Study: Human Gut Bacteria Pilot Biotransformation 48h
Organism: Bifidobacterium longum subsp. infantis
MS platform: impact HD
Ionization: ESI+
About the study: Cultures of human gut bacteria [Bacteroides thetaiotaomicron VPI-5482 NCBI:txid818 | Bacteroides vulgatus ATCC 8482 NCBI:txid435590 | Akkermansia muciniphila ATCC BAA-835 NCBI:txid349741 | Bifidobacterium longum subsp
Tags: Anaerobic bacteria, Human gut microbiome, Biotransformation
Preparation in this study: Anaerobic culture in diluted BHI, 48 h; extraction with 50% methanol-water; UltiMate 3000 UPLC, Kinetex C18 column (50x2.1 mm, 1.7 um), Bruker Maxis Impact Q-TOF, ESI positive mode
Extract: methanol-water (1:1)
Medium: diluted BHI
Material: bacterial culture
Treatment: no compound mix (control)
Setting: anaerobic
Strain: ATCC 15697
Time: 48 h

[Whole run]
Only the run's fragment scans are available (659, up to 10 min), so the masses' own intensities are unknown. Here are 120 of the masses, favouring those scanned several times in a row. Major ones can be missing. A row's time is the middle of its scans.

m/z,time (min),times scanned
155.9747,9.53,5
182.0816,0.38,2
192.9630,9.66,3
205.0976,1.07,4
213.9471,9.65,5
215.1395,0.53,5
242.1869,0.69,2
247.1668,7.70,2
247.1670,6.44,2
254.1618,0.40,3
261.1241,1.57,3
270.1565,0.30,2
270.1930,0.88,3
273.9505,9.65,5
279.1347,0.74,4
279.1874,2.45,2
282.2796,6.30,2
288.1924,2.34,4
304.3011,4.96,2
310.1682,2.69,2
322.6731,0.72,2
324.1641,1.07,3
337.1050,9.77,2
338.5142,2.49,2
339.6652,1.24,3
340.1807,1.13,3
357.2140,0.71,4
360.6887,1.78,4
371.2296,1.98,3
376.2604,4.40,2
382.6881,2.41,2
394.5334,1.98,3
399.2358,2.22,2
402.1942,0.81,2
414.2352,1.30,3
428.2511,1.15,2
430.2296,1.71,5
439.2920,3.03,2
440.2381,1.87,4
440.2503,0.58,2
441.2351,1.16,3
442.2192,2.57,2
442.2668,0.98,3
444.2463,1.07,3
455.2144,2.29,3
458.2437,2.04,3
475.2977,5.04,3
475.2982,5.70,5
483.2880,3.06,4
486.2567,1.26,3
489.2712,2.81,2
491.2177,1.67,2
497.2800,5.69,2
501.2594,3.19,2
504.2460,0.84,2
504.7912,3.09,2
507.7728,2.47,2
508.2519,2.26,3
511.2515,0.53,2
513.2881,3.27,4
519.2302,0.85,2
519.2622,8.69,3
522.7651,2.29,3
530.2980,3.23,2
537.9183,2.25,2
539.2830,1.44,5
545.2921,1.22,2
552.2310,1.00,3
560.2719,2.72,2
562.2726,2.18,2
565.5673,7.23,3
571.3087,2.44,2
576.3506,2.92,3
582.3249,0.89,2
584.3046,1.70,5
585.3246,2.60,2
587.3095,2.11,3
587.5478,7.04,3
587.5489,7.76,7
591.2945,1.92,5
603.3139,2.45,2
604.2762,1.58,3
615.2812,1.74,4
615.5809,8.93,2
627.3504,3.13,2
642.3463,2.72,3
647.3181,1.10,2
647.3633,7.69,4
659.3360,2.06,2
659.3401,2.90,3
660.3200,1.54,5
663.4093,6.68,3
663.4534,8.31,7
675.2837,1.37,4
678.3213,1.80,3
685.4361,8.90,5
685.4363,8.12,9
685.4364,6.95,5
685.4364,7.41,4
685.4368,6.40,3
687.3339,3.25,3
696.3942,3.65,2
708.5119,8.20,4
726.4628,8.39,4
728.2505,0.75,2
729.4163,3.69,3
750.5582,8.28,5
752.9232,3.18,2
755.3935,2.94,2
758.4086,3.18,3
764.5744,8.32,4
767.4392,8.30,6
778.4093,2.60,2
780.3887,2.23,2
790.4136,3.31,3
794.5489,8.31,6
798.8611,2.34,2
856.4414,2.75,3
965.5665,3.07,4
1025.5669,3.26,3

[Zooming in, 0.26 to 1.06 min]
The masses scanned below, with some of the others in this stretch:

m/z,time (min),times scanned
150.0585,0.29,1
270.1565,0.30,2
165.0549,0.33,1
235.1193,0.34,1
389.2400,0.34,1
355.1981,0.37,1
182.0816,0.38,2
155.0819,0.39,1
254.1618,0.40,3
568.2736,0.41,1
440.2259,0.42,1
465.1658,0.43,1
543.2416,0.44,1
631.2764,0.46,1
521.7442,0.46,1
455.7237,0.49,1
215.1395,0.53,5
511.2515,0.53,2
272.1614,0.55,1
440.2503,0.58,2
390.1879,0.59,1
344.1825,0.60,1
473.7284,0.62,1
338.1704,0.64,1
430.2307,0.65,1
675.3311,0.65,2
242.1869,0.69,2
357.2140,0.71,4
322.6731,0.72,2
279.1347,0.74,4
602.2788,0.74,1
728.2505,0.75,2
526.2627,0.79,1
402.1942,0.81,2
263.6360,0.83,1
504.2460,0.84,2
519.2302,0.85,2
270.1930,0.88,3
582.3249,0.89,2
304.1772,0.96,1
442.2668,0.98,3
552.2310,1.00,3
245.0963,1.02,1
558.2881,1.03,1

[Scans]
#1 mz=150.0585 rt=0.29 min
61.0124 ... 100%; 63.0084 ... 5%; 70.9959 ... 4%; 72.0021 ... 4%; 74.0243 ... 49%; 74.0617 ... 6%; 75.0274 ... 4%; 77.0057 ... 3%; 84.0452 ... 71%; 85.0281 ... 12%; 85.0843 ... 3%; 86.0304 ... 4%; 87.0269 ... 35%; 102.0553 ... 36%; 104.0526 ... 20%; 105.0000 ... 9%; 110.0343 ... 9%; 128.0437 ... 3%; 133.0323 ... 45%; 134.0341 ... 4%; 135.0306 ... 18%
The ion is C5H12NO2S+. Confidence 1.00. Class: Carboxylic acids and derivatives.
Peak formulas, by exact mass: 133.0323: C5H9O2S+ loss of NH3 | 105.0000: C3H5O2S+ loss of C2H7N | 104.0526: C4H10NS+ loss of CH2O2 | 102.0553: C4H8NO2+ loss of CH4S | 87.0269: C4H7S+ loss of CH5NO2 | 85.0281: C4H5O2+ | 84.0452: C4H6NO+ | 74.0243: C2H4NO2+ loss of C3H8S | 70.9959: C3H3S+

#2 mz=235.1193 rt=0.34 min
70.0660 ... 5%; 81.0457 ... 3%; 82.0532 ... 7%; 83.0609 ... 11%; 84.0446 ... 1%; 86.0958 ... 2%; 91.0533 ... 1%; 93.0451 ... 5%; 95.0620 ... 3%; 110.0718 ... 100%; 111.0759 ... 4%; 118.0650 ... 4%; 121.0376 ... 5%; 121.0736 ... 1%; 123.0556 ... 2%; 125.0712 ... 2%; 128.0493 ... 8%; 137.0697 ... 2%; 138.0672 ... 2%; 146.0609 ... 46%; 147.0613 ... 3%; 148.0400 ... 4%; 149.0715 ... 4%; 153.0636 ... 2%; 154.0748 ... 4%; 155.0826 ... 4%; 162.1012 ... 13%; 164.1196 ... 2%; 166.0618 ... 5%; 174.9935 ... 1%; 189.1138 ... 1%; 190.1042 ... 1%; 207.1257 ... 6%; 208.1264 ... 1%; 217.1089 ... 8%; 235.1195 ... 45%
Tentatively Cyclo(his-pro), O=C1C(Cc2cnc[nH]2)N=C(O)C2CCCN12 (C11H14N4O2, [M+H]+). Confidence 0.70. Class: Carboxylic acids and derivatives.
Peak formulas, by exact mass: 235.1195: C11H15N4O2+ (precursor) | 217.1089: C11H13N4O+ loss of H2O | 166.0618: C7H8N3O2+ loss of C4H7N | 146.0609: C9H8NO+ loss of C2H7N3O | 128.0493: C9H6N+ | 110.0718: C5H8N3+ | 93.0451: C5H5N2+ | 83.0609: C4H7N2+ | 70.0660: C4H8N+
Candidates for C11H14N4O2 [M+H]+, with the chance of each: Cyclo(his-pro), O=C1C(Cc2cnc[nH]2)N=C(O)C2CCCN12 (0.70) | not listed (0.30)

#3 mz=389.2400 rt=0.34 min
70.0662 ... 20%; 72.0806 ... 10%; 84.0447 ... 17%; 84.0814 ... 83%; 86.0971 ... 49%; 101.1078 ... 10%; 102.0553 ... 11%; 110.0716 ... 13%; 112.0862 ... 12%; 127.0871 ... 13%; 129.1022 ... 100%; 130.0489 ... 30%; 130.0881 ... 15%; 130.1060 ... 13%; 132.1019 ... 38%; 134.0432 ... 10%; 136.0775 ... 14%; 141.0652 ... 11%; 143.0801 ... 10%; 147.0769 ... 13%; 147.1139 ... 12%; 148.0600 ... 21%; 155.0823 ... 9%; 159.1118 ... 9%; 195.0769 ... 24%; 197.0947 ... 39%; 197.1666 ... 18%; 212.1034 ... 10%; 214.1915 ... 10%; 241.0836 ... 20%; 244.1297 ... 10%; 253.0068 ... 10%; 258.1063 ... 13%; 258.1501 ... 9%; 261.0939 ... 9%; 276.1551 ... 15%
Likely formula C17H32N4O6 ([M+H]+, ion C17H33N4O6+). A better scan would help confirm this. Confidence 0.92.
Peak formulas, by exact mass: 276.1551: C11H22N3O5+ | 258.1501: C16H20NO2+ | 244.1297: C10H18N3O4+ | 214.1915: C11H24N3O+ | 212.1034: C9H14N3O3+ | 197.0947: C12H11N3+• | 195.0769: C9H11N2O3+ | 155.0823: C7H11N2O2+ | 148.0600: C5H10NO4+ | 147.1139: C6H15N2O2+ | 147.0769: C5H11N2O3+ | 141.0652: C6H9N2O2+ | 132.1019: C6H14NO2+ | 129.1022: C6H13N2O+ | 127.0871: C6H11N2O+ | 110.0716: C5H8N3+ | 102.0553: C4H8NO2+ | 101.1078: C5H13N2+ | 86.0971: C5H12N+ | 84.0814: C5H10N+ | 84.0447: C4H6NO+ | 72.0806: C4H10N+ | 70.0662: C4H8N+
Candidates for C17H32N4O6 [M+H]+, with the chance of each: Lys-Ile-Glu, CCC(C)C(NC(=O)C(N)CCCCN)C(=O)NC(CCC(=O)O)C(=O)O (0.16) | Lys-Leu-Glu, CC(C)CC(NC(=O)C(N)CCCCN)C(=O)NC(CCC(=O)O)C(=O)O (0.08) | not listed (0.76)

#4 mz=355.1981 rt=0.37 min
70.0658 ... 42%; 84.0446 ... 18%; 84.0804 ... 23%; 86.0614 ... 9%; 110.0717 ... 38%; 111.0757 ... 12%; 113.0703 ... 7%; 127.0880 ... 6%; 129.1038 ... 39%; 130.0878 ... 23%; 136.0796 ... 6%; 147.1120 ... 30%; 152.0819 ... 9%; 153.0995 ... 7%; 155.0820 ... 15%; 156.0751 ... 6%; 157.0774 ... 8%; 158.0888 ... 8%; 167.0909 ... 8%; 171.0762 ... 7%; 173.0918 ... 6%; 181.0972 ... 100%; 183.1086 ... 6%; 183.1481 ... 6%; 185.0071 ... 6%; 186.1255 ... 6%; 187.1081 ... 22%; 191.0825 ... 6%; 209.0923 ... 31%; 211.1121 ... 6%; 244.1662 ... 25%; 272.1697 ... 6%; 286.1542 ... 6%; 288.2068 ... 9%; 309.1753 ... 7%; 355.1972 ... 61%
[M+H]+ of C16H26N4O5; a weak lead is PyroGlu-Pro-Lys, NCCCCC(NC(=O)C1CCCN1C(=O)C1CCC(=O)N1)C(=O)O or something close to it. Confidence 0.58.
Peak formulas, by exact mass: 355.1972: C16H27N4O5+ (precursor) | 244.1662: C11H22N3O3+ | 209.0923: C10H13N2O3+ | 191.0825: C10H11N2O2+ | 187.1081: C8H15N2O3+ | 183.1086: C4H15N4O4+ | 181.0972: C9H13N2O2+ | 173.0918: C7H13N2O3+ | 171.0762: C7H11N2O3+ | 167.0909: C6H15O5+ | 157.0774: C10H9N2+ | 155.0820: C7H11N2O2+ | 152.0819: C7H10N3O+ | 113.0703: C5H9N2O+ | 110.0717: C5H8N3+ | 84.0804: C5H10N+ | 84.0446: C4H6NO+ | 70.0658: C4H8N+
Candidates for C16H26N4O5 [M+H]+, with the chance of each: PyroGlu-Pro-Lys, NCCCCC(NC(=O)C1CCCN1C(=O)C1CCC(=O)N1)C(=O)O (0.16) | not listed (0.84)

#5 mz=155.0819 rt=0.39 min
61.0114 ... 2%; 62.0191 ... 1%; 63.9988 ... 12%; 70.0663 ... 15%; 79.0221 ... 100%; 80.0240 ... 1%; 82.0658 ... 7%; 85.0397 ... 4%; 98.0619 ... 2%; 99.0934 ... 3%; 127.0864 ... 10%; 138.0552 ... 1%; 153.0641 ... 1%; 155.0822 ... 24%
The ion is C7H11N2O2+. May be an in-source fragment. Much of the strong signal is not assigned to this ion.

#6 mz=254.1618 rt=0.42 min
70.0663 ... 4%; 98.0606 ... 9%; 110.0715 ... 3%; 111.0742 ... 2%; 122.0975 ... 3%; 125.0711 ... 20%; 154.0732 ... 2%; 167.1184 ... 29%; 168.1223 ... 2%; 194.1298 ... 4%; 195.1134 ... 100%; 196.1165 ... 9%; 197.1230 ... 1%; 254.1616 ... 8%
[M+H]+ of C11H19N5O2; a weak lead is Verpacamide A, NC(N)=NCCCC1NC(=O)C2CCCN2C1=O or something close to it. Confidence 0.68. Class: Carboxylic acids and derivatives.
Peak formulas, by exact mass: 254.1616: C11H20N5O2+ (precursor) | 195.1134: C10H15N2O2+ loss of CH5N3 | 194.1298: C10H16N3O+ loss of CH4N2O | 167.1184: C9H15N2O+ loss of C2H5N3O | 125.0711: C6H9N2O+ | 98.0606: C5H8NO+

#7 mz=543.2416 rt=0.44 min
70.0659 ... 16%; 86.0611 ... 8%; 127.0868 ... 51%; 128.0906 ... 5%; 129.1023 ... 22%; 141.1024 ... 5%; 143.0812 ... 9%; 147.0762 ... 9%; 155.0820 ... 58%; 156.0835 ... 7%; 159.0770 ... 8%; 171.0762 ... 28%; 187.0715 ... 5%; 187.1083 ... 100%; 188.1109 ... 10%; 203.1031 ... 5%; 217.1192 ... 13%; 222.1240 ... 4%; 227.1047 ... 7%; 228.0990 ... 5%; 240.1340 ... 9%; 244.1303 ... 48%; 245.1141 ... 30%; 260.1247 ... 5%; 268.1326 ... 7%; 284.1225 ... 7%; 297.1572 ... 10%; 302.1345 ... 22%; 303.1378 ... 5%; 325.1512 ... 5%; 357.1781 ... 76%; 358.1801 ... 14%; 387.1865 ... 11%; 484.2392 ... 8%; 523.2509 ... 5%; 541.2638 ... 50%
Likely formula C22H34N6O10 ([M+H]+, ion C22H35N6O10+). Confidence 0.85.
Peak formulas, by exact mass: 357.1781: C15H25N4O6+ | 325.1512: C14H21N4O5+ | 302.1345: C12H20N3O6+ | 297.1572: C13H21N4O4+ | 260.1247: C10H18N3O5+ | 244.1303: C10H18N3O4+ | 240.1340: C11H18N3O3+ | 228.0990: C9H14N3O4+ | 227.1047: C11H11N6+ | 222.1240: C11H16N3O2+ | 203.1031: C8H15N2O4+ | 187.1083: C8H15N2O3+ | 187.0715: C7H11N2O4+ | 171.0762: C7H11N2O3+ | 159.0770: C6H11N2O3+ | 155.0820: C7H11N2O2+ | 147.0762: C5H11N2O3+ | 143.0812: C6H11N2O2+ | 141.1024: C7H13N2O+ | 129.1023: C6H13N2O+ | 127.0868: C6H11N2O+ | 86.0611: C4H8NO+ | 70.0659: C4H8N+
Candidates for C22H34N6O10 [M+H]+, with the chance of each: CC(NC(=O)C1CCCN1C(=O)CNC(=O)C1CC(O)CN1C(=O)C(CCC(=O)O)NC(=O)CN)C(=O)O (in silico) (0.19) | not listed (0.81)

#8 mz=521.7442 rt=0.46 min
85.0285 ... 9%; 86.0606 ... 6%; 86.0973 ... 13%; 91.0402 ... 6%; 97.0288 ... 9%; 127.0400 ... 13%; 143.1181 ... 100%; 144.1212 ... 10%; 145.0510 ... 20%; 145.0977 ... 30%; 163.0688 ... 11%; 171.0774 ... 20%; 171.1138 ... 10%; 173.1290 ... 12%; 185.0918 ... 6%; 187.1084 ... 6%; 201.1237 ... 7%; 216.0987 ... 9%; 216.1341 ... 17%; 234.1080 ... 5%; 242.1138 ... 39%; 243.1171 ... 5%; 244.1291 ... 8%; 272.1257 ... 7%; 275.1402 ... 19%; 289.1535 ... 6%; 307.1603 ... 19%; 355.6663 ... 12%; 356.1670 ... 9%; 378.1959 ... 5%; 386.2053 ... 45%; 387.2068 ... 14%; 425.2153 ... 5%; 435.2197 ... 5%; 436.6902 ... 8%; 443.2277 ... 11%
Low-mass fragments fit 173.1290 C8H17N2O2+, 145.0977 C6H13N2O2+, 145.0510 C7H5N4+, 143.1181 C7H15N2O+, 97.0288 C5H5O2+, 86.0606 C4H8NO+, 85.0285 C4H5O2+.

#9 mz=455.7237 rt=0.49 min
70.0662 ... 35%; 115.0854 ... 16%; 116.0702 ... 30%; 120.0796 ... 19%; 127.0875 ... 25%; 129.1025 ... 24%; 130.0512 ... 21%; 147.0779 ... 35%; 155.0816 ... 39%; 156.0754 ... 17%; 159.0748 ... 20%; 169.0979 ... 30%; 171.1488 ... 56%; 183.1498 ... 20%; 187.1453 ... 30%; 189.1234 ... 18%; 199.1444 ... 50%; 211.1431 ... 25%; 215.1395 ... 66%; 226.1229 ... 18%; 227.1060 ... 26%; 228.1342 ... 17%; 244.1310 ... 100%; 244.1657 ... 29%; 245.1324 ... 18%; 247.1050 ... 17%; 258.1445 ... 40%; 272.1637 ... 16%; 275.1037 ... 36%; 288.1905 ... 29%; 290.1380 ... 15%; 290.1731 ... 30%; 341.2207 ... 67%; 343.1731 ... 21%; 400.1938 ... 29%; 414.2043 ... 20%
Low-mass fragments fit 169.0979 C8H13N2O2+, 155.0816 C7H11N2O2+, 129.1025 C6H13N2O+.

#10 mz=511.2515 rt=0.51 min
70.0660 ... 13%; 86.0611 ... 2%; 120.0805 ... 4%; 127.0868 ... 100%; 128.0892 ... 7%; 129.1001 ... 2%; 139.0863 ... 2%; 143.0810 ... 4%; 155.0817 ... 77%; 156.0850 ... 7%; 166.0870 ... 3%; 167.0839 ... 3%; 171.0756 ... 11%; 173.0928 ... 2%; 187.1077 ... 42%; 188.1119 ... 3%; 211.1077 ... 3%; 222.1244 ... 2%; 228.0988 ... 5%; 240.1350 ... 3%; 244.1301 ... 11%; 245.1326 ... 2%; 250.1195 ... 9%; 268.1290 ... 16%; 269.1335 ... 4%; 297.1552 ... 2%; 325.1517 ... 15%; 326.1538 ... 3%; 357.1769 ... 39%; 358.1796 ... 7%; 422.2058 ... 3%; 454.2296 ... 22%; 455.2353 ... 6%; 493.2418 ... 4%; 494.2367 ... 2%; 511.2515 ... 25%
[M+H]+ of C22H34N6O8; a weak lead is CC(NC(=O)C1CCCN1C(=O)CNC(=O)C1CC(O)CN1C(=O)C1CCCN1C(=O)CN)C(=O)O or something close to it. Confidence 0.62. Class: Polypeptides.
Peak formulas, by exact mass: 511.2515: C22H35N6O8+ (precursor) | 454.2296: C20H32N5O7+ loss of C2H3NO | 357.1769: C15H25N4O6+ | 325.1517: C14H21N4O5+ | 268.1290: C12H18N3O4+ | 250.1195: C12H16N3O3+ | 244.1301: C10H18N3O4+ | 228.0988: C9H14N3O4+ | 187.1077: C8H15N2O3+ | 171.0756: C5H9N5O2+• | 155.0817: C7H11N2O2+ | 127.0868: C6H11N2O+ | 70.0660: C4H8N+

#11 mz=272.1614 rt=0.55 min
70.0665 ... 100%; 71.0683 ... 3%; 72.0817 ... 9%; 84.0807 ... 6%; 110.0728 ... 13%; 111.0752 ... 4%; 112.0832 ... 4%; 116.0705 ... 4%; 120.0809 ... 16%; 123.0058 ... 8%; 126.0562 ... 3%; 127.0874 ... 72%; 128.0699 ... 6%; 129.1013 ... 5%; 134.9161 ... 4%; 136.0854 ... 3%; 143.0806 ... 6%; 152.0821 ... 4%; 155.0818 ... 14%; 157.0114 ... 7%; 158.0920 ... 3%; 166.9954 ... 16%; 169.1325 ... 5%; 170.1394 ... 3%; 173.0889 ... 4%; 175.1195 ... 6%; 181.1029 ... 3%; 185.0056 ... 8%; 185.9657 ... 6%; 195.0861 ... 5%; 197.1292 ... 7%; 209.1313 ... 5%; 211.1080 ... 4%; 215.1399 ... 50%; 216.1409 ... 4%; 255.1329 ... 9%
The ion is C12H22N3O4+. Confidence 1.00. Class: Polypeptides.
Peak formulas, by exact mass: 215.1399: C10H19N2O3+ loss of C2H3NO | 197.1292: C10H17N2O2+ loss of C2H5NO2 | 155.0818: C7H11N2O2+ | 127.0874: C6H11N2O+ | 120.0809: C8H10N+ | 84.0807: C5H10N+ | 72.0817: C4H10N+

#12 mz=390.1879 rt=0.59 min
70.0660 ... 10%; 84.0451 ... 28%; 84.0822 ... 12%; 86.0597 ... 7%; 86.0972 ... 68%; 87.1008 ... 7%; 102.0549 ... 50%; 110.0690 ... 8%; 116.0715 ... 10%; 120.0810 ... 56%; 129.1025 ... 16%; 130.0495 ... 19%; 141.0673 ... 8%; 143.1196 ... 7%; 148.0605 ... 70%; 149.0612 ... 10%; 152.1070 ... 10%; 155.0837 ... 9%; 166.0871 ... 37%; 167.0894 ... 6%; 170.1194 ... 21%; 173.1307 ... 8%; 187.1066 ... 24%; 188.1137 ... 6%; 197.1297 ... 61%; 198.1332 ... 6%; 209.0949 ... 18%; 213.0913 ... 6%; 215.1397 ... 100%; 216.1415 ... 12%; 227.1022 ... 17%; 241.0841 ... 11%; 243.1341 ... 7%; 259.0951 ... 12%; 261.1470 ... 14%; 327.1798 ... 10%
[M+H]+ of C16H27N3O8; a weak lead is Glu-Leu-Glu, CC(C)CC(NC(=O)C(N)CCC(=O)O)C(=O)NC(CCC(=O)O)C(=O)O or something close to it. Confidence 0.58. Class: Polypeptides.
Peak formulas, by exact mass: 261.1470: C14H19N3O2+• | 259.0951: C13H13N3O3+• | 243.1341: C11H19N2O4+ | 227.1022: C10H15N2O4+ | 215.1397: C10H19N2O3+ | 213.0913: C14H13O2+ | 209.0949: C13H11N3+• | 197.1297: C10H17N2O2+ | 166.0871: C9H12NO2+ | 152.1070: C9H14NO+ | 148.0605: C5H10NO4+ | 130.0495: C5H8NO3+ | 129.1025: C6H13N2O+ | 120.0810: C8H10N+ | 116.0715: C5H10NO2+ | 102.0549: C4H8NO2+ | 86.0972: C5H12N+ | 86.0597: C4H8NO+ | 84.0451: C4H6NO+ | 70.0660: C4H8N+

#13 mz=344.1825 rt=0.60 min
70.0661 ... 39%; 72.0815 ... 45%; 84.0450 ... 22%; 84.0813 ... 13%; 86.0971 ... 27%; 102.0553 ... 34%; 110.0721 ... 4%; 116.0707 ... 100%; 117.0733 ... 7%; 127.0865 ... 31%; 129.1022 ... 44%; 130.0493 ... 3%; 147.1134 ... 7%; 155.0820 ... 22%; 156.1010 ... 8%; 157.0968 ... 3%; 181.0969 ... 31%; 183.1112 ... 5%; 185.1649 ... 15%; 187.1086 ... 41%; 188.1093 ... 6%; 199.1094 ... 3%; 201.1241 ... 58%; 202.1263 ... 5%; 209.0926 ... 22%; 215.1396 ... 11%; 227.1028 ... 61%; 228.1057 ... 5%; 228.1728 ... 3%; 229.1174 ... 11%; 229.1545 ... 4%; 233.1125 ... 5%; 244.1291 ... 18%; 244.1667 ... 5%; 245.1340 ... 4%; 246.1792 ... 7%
[M+H]+ of C15H25N3O6; a weak lead is Glu-Val-Pro, CC(C)C(NC(=O)C(N)CCC(=O)O)C(=O)N1CCCC1C(=O)O or something close to it. Confidence 0.54.
Peak formulas, by exact mass: 244.1667: C11H22N3O3+ | 244.1291: C10H18N3O4+ | 229.1545: C11H21N2O3+ | 227.1028: C10H15N2O4+ | 215.1396: C10H19N2O3+ | 209.0926: C10H13N2O3+ | 201.1241: C9H17N2O3+ | 187.1086: C8H15N2O3+ | 185.1649: C10H21N2O+ | 181.0969: C9H13N2O2+ | 155.0820: C7H11N2O2+ | 147.1134: C6H15N2O2+ | 129.1022: C6H13N2O+ | 127.0865: C6H11N2O+ | 116.0707: C5H10NO2+ | 110.0721: C5H8N3+ | 102.0553: C4H8NO2+ | 86.0971: C5H12N+ | 84.0813: C5H10N+ | 84.0450: C4H6NO+ | 72.0815: C4H10N+ | 70.0661: C4H8N+

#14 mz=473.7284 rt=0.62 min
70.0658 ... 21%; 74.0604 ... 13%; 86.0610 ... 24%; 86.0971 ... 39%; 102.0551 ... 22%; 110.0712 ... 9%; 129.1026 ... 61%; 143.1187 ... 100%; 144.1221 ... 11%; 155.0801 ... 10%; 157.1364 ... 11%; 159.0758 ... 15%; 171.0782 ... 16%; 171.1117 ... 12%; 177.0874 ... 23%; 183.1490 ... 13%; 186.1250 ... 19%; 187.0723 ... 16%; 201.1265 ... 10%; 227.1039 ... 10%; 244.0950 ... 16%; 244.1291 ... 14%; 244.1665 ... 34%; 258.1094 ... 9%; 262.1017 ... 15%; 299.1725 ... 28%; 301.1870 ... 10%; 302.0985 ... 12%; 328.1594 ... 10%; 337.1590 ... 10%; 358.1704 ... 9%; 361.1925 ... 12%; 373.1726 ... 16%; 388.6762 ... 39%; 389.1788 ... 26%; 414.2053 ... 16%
Low-mass fragments fit 129.1026 C6H13N2O+, 110.0712 C5H8N3+, 102.0551 C4H8NO2+, 86.0971 C5H12N+, 74.0604 C3H8NO+.

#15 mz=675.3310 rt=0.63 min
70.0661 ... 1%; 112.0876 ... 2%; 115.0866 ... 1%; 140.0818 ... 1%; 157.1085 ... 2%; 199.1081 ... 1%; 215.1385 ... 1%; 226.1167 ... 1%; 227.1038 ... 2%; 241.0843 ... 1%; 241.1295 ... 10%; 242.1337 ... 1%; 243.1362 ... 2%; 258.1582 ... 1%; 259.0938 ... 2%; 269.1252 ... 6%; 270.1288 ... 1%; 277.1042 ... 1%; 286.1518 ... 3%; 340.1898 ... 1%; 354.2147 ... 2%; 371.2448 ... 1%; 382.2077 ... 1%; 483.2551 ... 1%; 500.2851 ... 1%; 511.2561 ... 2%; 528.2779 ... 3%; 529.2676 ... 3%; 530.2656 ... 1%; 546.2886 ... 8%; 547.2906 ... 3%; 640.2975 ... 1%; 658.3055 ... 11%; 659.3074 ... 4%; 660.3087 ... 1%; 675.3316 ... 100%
Likely formula C27H46N8O12 ([M+H]+, ion C27H47N8O12+). Confidence 0.88. Class: Polypeptides.
Peak formulas, by exact mass: 675.3316: C27H47N8O12+ (precursor) | 658.3055: C27H44N7O12+ loss of NH3 | 546.2886: C22H40N7O9+ | 483.2551: C20H39N2O11+ | 382.2077: C16H32NO9+ | 371.2448: C21H31N4O2+ | 354.2147: C16H28N5O4+ | 286.1518: C11H20N5O4+ | 269.1252: C11H17N4O4+ | 241.0843: C11H9N6O+ | 199.1081: C9H15N2O3+ | 157.1085: C6H13N4O+ | 140.0818: C6H10N3O+ | 115.0866: C5H11N2O+ | 112.0876: C5H10N3+ | 70.0661: C4H8N+
Candidates for C27H46N8O12 [M+H]+, with the chance of each: CC(C)CC(NC(=O)C(CCC(=O)O)NC(=O)C(N)CCCN=C(N)N)C(=O)NC(CCC(=O)O)C(=O)NC(CCC(=O)O)C(=O)O (0.16) | CCC(C)C(NC(=O)C(CCC(=O)O)NC(=O)C(N)CCCNC(=N)N)C(=O)NC(CCC(=O)O)C(=O)NC(CCC(=O)O)C(=O)O (in silico) (0.05) | not listed (0.79)

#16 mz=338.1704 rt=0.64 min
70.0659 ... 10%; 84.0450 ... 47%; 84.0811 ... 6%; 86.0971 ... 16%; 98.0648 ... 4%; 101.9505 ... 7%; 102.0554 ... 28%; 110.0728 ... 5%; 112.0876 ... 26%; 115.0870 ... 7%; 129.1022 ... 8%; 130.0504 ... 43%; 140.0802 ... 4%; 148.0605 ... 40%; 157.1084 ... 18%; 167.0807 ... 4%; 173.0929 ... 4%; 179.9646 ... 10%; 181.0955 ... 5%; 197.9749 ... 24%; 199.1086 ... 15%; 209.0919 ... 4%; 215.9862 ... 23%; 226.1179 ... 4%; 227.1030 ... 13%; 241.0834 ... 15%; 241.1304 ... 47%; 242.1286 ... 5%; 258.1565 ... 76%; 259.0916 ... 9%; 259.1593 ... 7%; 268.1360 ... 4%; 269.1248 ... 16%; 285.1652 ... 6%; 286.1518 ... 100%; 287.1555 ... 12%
Low-mass fragments fit 157.1084 C6H13N4O+, 148.0605 C5H10NO4+, 130.0504 C5H8NO3+, 129.1022 C6H13N2O+, 115.0870 C5H11N2O+, 112.0876 C5H10N3+, 102.0554 C4H8NO2+, 86.0971 C5H12N+, 84.0811 C5H10N+, 84.0450 C4H6NO+.

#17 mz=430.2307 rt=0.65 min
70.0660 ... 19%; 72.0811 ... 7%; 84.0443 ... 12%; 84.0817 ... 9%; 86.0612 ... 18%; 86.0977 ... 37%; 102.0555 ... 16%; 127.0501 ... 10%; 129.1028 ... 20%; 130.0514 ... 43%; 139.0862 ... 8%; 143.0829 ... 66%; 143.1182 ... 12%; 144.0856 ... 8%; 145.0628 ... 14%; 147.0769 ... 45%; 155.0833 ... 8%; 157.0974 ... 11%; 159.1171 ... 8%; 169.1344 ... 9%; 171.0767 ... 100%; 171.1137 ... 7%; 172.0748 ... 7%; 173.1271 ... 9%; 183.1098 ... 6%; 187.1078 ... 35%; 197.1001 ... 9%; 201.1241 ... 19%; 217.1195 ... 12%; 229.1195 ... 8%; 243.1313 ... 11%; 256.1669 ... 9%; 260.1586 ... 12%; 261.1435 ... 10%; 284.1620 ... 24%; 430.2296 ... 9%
Likely formula C18H31N5O7 ([M+H]+, ion C18H32N5O7+). Confidence 0.75.
Peak formulas, by exact mass: 430.2296: C18H32N5O7+ (precursor) | 284.1620: C13H22N3O4+ | 256.1669: C12H22N3O3+ | 243.1313: C6H19N4O6+ | 229.1195: C10H17N2O4+ | 217.1195: C9H17N2O4+ | 201.1241: C9H17N2O3+ | 187.1078: C8H15N2O3+ | 183.1098: C4H15N4O4+ | 171.1137: C8H15N2O2+ | 171.0767: C7H11N2O3+ | 169.1344: C9H17N2O+ | 159.1171: C12H15+ | 157.0974: C7H13N2O2+ | 147.0769: C5H11N2O3+ | 145.0628: C8H7N3+• | 143.1182: C7H15N2O+ | 139.0862: C7H11N2O+ | 129.1028: C6H13N2O+ | 127.0501: C5H7N2O2+ | 102.0555: C4H8NO2+ | 84.0817: C5H10N+ | 84.0443: C4H6NO+ | 72.0811: C4H10N+ | 70.0660: C4H8N+

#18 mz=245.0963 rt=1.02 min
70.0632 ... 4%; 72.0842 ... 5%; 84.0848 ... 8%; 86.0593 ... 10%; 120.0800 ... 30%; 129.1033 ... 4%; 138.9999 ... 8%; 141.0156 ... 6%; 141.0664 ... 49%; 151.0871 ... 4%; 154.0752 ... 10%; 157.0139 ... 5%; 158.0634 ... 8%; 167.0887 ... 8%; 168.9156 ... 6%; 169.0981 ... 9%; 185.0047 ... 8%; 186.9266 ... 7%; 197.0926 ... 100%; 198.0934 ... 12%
Ion formula probably C10H17N2O3S+. This spectrum alone may not be enough to confirm it. Confidence 0.57.
Peak formulas, by exact mass: 197.0926: C9H13N2O3+ loss of CH4S | 169.0981: C8H13N2O2+ loss of C2H4OS | 158.0634: C7H12NOS+ loss of C3H5NO2 | 151.0871: C8H11N2O+ loss of C2H6O2S | 141.0664: C6H9N2O2+ | 129.1033: C6H13N2O+ | 120.0800: C8H10N+ | 86.0593: C4H8NO+
Candidates for C10H16N2O3S [M+H]+, with the chance of each: CSCCC1NC(=O)C2CC(O)CN2C1=O (0.23) | CSCCC1N=C(O)C2CCC(O)N2C1=O (in silico) (0.03) | not listed (0.74)

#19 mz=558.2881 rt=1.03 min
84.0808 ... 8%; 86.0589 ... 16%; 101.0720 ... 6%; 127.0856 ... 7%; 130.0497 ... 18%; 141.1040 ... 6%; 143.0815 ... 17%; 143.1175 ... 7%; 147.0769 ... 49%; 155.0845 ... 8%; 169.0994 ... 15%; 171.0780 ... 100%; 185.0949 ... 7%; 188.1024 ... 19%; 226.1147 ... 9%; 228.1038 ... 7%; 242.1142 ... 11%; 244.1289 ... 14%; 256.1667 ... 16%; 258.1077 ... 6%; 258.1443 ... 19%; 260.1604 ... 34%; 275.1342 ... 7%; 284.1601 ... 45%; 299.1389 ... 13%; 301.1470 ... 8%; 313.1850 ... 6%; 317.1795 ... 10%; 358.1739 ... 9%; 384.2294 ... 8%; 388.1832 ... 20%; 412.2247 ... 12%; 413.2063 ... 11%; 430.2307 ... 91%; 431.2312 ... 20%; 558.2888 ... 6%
Likely formula C23H39N7O9 ([M+H]+, ion C23H40N7O9+). Confidence 0.93. Class: Carboxylic acids and derivatives.
Peak formulas, by exact mass: 558.2888: C23H40N7O9+ (precursor) | 430.2307: C18H32N5O7+ | 388.1832: C15H26N5O7+ | 317.1795: C8H25N6O7+ | 301.1470: C7H21N6O7+ | 299.1389: C17H19N2O3+ | 284.1601: C11H20N6O3+• | 260.1604: C11H22N3O4+ | 258.1443: C9H18N6O3+• | 256.1667: C12H22N3O3+ | 244.1289: C10H18N3O4+ | 242.1142: C10H16N3O4+ | 226.1147: C5H16N5O5+ | 147.0769: C5H11N2O3+ | 143.1175: C7H15N2O+ | 143.0815: C6H11N2O2+ | 130.0497: C5H8NO3+ | 101.0720: C4H9N2O+ | 84.0808: C5H10N+

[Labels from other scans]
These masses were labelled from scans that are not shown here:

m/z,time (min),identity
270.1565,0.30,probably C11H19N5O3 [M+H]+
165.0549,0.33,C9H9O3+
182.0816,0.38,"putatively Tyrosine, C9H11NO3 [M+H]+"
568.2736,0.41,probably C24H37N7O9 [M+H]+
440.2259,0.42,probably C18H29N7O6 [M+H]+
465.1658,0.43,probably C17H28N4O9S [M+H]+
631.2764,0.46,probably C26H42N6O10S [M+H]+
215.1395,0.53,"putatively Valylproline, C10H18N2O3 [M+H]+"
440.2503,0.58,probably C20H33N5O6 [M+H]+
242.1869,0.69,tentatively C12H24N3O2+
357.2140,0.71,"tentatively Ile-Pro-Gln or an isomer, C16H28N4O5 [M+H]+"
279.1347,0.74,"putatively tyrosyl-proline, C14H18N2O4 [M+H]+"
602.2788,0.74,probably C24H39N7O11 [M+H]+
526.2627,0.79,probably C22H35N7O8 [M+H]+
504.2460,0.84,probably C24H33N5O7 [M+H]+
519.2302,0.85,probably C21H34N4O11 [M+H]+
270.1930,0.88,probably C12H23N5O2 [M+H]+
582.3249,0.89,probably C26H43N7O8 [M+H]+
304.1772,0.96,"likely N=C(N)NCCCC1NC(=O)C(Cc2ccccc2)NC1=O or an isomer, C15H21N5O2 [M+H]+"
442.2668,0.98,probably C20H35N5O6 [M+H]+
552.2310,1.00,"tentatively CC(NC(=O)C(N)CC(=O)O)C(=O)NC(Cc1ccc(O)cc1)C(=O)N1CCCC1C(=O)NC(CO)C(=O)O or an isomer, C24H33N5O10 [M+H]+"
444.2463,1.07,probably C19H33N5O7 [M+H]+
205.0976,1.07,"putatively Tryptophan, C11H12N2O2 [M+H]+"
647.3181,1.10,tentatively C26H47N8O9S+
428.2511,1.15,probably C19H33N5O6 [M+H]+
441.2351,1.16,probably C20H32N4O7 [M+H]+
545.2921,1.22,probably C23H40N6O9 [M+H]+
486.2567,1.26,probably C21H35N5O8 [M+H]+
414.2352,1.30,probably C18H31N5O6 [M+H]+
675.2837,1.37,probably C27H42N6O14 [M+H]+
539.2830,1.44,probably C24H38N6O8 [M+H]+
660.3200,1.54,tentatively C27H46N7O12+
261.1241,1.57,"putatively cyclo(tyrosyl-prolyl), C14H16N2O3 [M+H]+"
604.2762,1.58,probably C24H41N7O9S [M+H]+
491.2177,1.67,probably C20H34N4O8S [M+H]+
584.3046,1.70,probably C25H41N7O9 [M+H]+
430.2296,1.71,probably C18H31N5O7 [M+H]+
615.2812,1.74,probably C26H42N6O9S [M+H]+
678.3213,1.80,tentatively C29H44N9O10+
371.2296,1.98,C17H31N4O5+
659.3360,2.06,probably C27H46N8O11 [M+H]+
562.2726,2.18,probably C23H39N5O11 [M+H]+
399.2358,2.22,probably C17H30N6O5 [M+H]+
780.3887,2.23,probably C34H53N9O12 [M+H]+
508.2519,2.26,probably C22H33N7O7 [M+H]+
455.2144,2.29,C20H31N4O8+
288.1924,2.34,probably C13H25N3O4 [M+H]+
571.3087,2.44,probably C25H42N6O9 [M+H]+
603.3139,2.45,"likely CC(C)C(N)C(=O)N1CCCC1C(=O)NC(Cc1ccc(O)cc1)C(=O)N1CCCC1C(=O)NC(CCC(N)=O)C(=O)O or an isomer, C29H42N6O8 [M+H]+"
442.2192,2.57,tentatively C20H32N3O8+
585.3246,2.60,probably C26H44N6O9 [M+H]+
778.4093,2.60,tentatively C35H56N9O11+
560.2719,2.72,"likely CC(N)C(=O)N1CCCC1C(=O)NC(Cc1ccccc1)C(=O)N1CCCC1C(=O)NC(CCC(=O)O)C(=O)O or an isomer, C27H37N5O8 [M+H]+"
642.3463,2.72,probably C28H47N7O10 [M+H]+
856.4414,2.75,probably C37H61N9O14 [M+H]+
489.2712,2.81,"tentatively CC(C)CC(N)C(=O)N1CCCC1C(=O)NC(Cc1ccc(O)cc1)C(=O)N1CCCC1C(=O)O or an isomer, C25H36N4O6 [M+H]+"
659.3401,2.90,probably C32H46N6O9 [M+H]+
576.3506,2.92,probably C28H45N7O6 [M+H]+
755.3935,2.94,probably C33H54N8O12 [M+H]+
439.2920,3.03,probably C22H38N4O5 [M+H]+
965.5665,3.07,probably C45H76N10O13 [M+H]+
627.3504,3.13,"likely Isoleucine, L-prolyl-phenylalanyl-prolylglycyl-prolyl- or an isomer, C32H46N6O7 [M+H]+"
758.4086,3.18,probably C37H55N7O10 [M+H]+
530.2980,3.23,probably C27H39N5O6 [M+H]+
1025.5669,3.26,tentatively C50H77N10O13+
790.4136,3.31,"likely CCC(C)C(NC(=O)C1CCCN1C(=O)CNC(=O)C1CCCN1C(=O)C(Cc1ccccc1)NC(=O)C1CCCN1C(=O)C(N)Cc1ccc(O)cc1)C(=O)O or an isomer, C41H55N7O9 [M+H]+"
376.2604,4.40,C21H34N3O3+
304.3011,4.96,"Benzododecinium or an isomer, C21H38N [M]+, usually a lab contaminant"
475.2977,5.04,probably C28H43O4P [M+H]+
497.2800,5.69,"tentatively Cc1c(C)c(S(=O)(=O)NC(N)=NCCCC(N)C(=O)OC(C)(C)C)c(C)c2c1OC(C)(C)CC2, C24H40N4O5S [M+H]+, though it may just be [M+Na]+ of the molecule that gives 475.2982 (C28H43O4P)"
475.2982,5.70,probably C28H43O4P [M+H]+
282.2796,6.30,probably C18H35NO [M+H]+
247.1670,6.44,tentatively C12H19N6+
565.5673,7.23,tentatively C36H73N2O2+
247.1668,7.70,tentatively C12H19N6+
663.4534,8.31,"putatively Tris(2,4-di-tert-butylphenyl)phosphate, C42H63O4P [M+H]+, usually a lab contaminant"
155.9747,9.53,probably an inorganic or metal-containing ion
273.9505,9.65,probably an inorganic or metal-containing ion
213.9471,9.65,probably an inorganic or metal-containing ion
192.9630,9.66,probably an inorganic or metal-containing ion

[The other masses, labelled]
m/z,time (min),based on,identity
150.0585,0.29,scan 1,C5H12NO2S+
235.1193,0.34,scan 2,"tentatively Cyclo(his-pro), C11H14N4O2 [M+H]+"
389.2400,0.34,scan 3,probably C17H32N4O6 [M+H]+
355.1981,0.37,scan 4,"tentatively PyroGlu-Pro-Lys or an isomer, C16H26N4O5 [M+H]+"
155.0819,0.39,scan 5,probably C7H11N2O2+ (the spectrum may be mixed)
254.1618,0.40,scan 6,"tentatively Verpacamide A or an isomer, C11H19N5O2 [M+H]+"
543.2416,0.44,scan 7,probably C22H34N6O10 [M+H]+
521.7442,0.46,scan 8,unknown
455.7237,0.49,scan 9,unknown
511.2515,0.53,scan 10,"tentatively CC(NC(=O)C1CCCN1C(=O)CNC(=O)C1CC(O)CN1C(=O)C1CCCN1C(=O)CN)C(=O)O or an isomer, C22H34N6O8 [M+H]+"
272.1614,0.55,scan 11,C12H22N3O4+
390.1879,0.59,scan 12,"tentatively Glu-Leu-Glu or an isomer, C16H27N3O8 [M+H]+"
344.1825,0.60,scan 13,"tentatively Glu-Val-Pro or an isomer, C15H25N3O6 [M+H]+"
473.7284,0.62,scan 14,unknown
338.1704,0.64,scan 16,unknown
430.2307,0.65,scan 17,probably C18H31N5O7 [M+H]+
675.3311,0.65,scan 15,probably C27H46N8O12 [M+H]+
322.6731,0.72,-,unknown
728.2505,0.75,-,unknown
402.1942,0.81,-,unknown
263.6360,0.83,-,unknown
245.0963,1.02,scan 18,tentatively C10H17N2O3S+
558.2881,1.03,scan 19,probably C23H39N7O9 [M+H]+
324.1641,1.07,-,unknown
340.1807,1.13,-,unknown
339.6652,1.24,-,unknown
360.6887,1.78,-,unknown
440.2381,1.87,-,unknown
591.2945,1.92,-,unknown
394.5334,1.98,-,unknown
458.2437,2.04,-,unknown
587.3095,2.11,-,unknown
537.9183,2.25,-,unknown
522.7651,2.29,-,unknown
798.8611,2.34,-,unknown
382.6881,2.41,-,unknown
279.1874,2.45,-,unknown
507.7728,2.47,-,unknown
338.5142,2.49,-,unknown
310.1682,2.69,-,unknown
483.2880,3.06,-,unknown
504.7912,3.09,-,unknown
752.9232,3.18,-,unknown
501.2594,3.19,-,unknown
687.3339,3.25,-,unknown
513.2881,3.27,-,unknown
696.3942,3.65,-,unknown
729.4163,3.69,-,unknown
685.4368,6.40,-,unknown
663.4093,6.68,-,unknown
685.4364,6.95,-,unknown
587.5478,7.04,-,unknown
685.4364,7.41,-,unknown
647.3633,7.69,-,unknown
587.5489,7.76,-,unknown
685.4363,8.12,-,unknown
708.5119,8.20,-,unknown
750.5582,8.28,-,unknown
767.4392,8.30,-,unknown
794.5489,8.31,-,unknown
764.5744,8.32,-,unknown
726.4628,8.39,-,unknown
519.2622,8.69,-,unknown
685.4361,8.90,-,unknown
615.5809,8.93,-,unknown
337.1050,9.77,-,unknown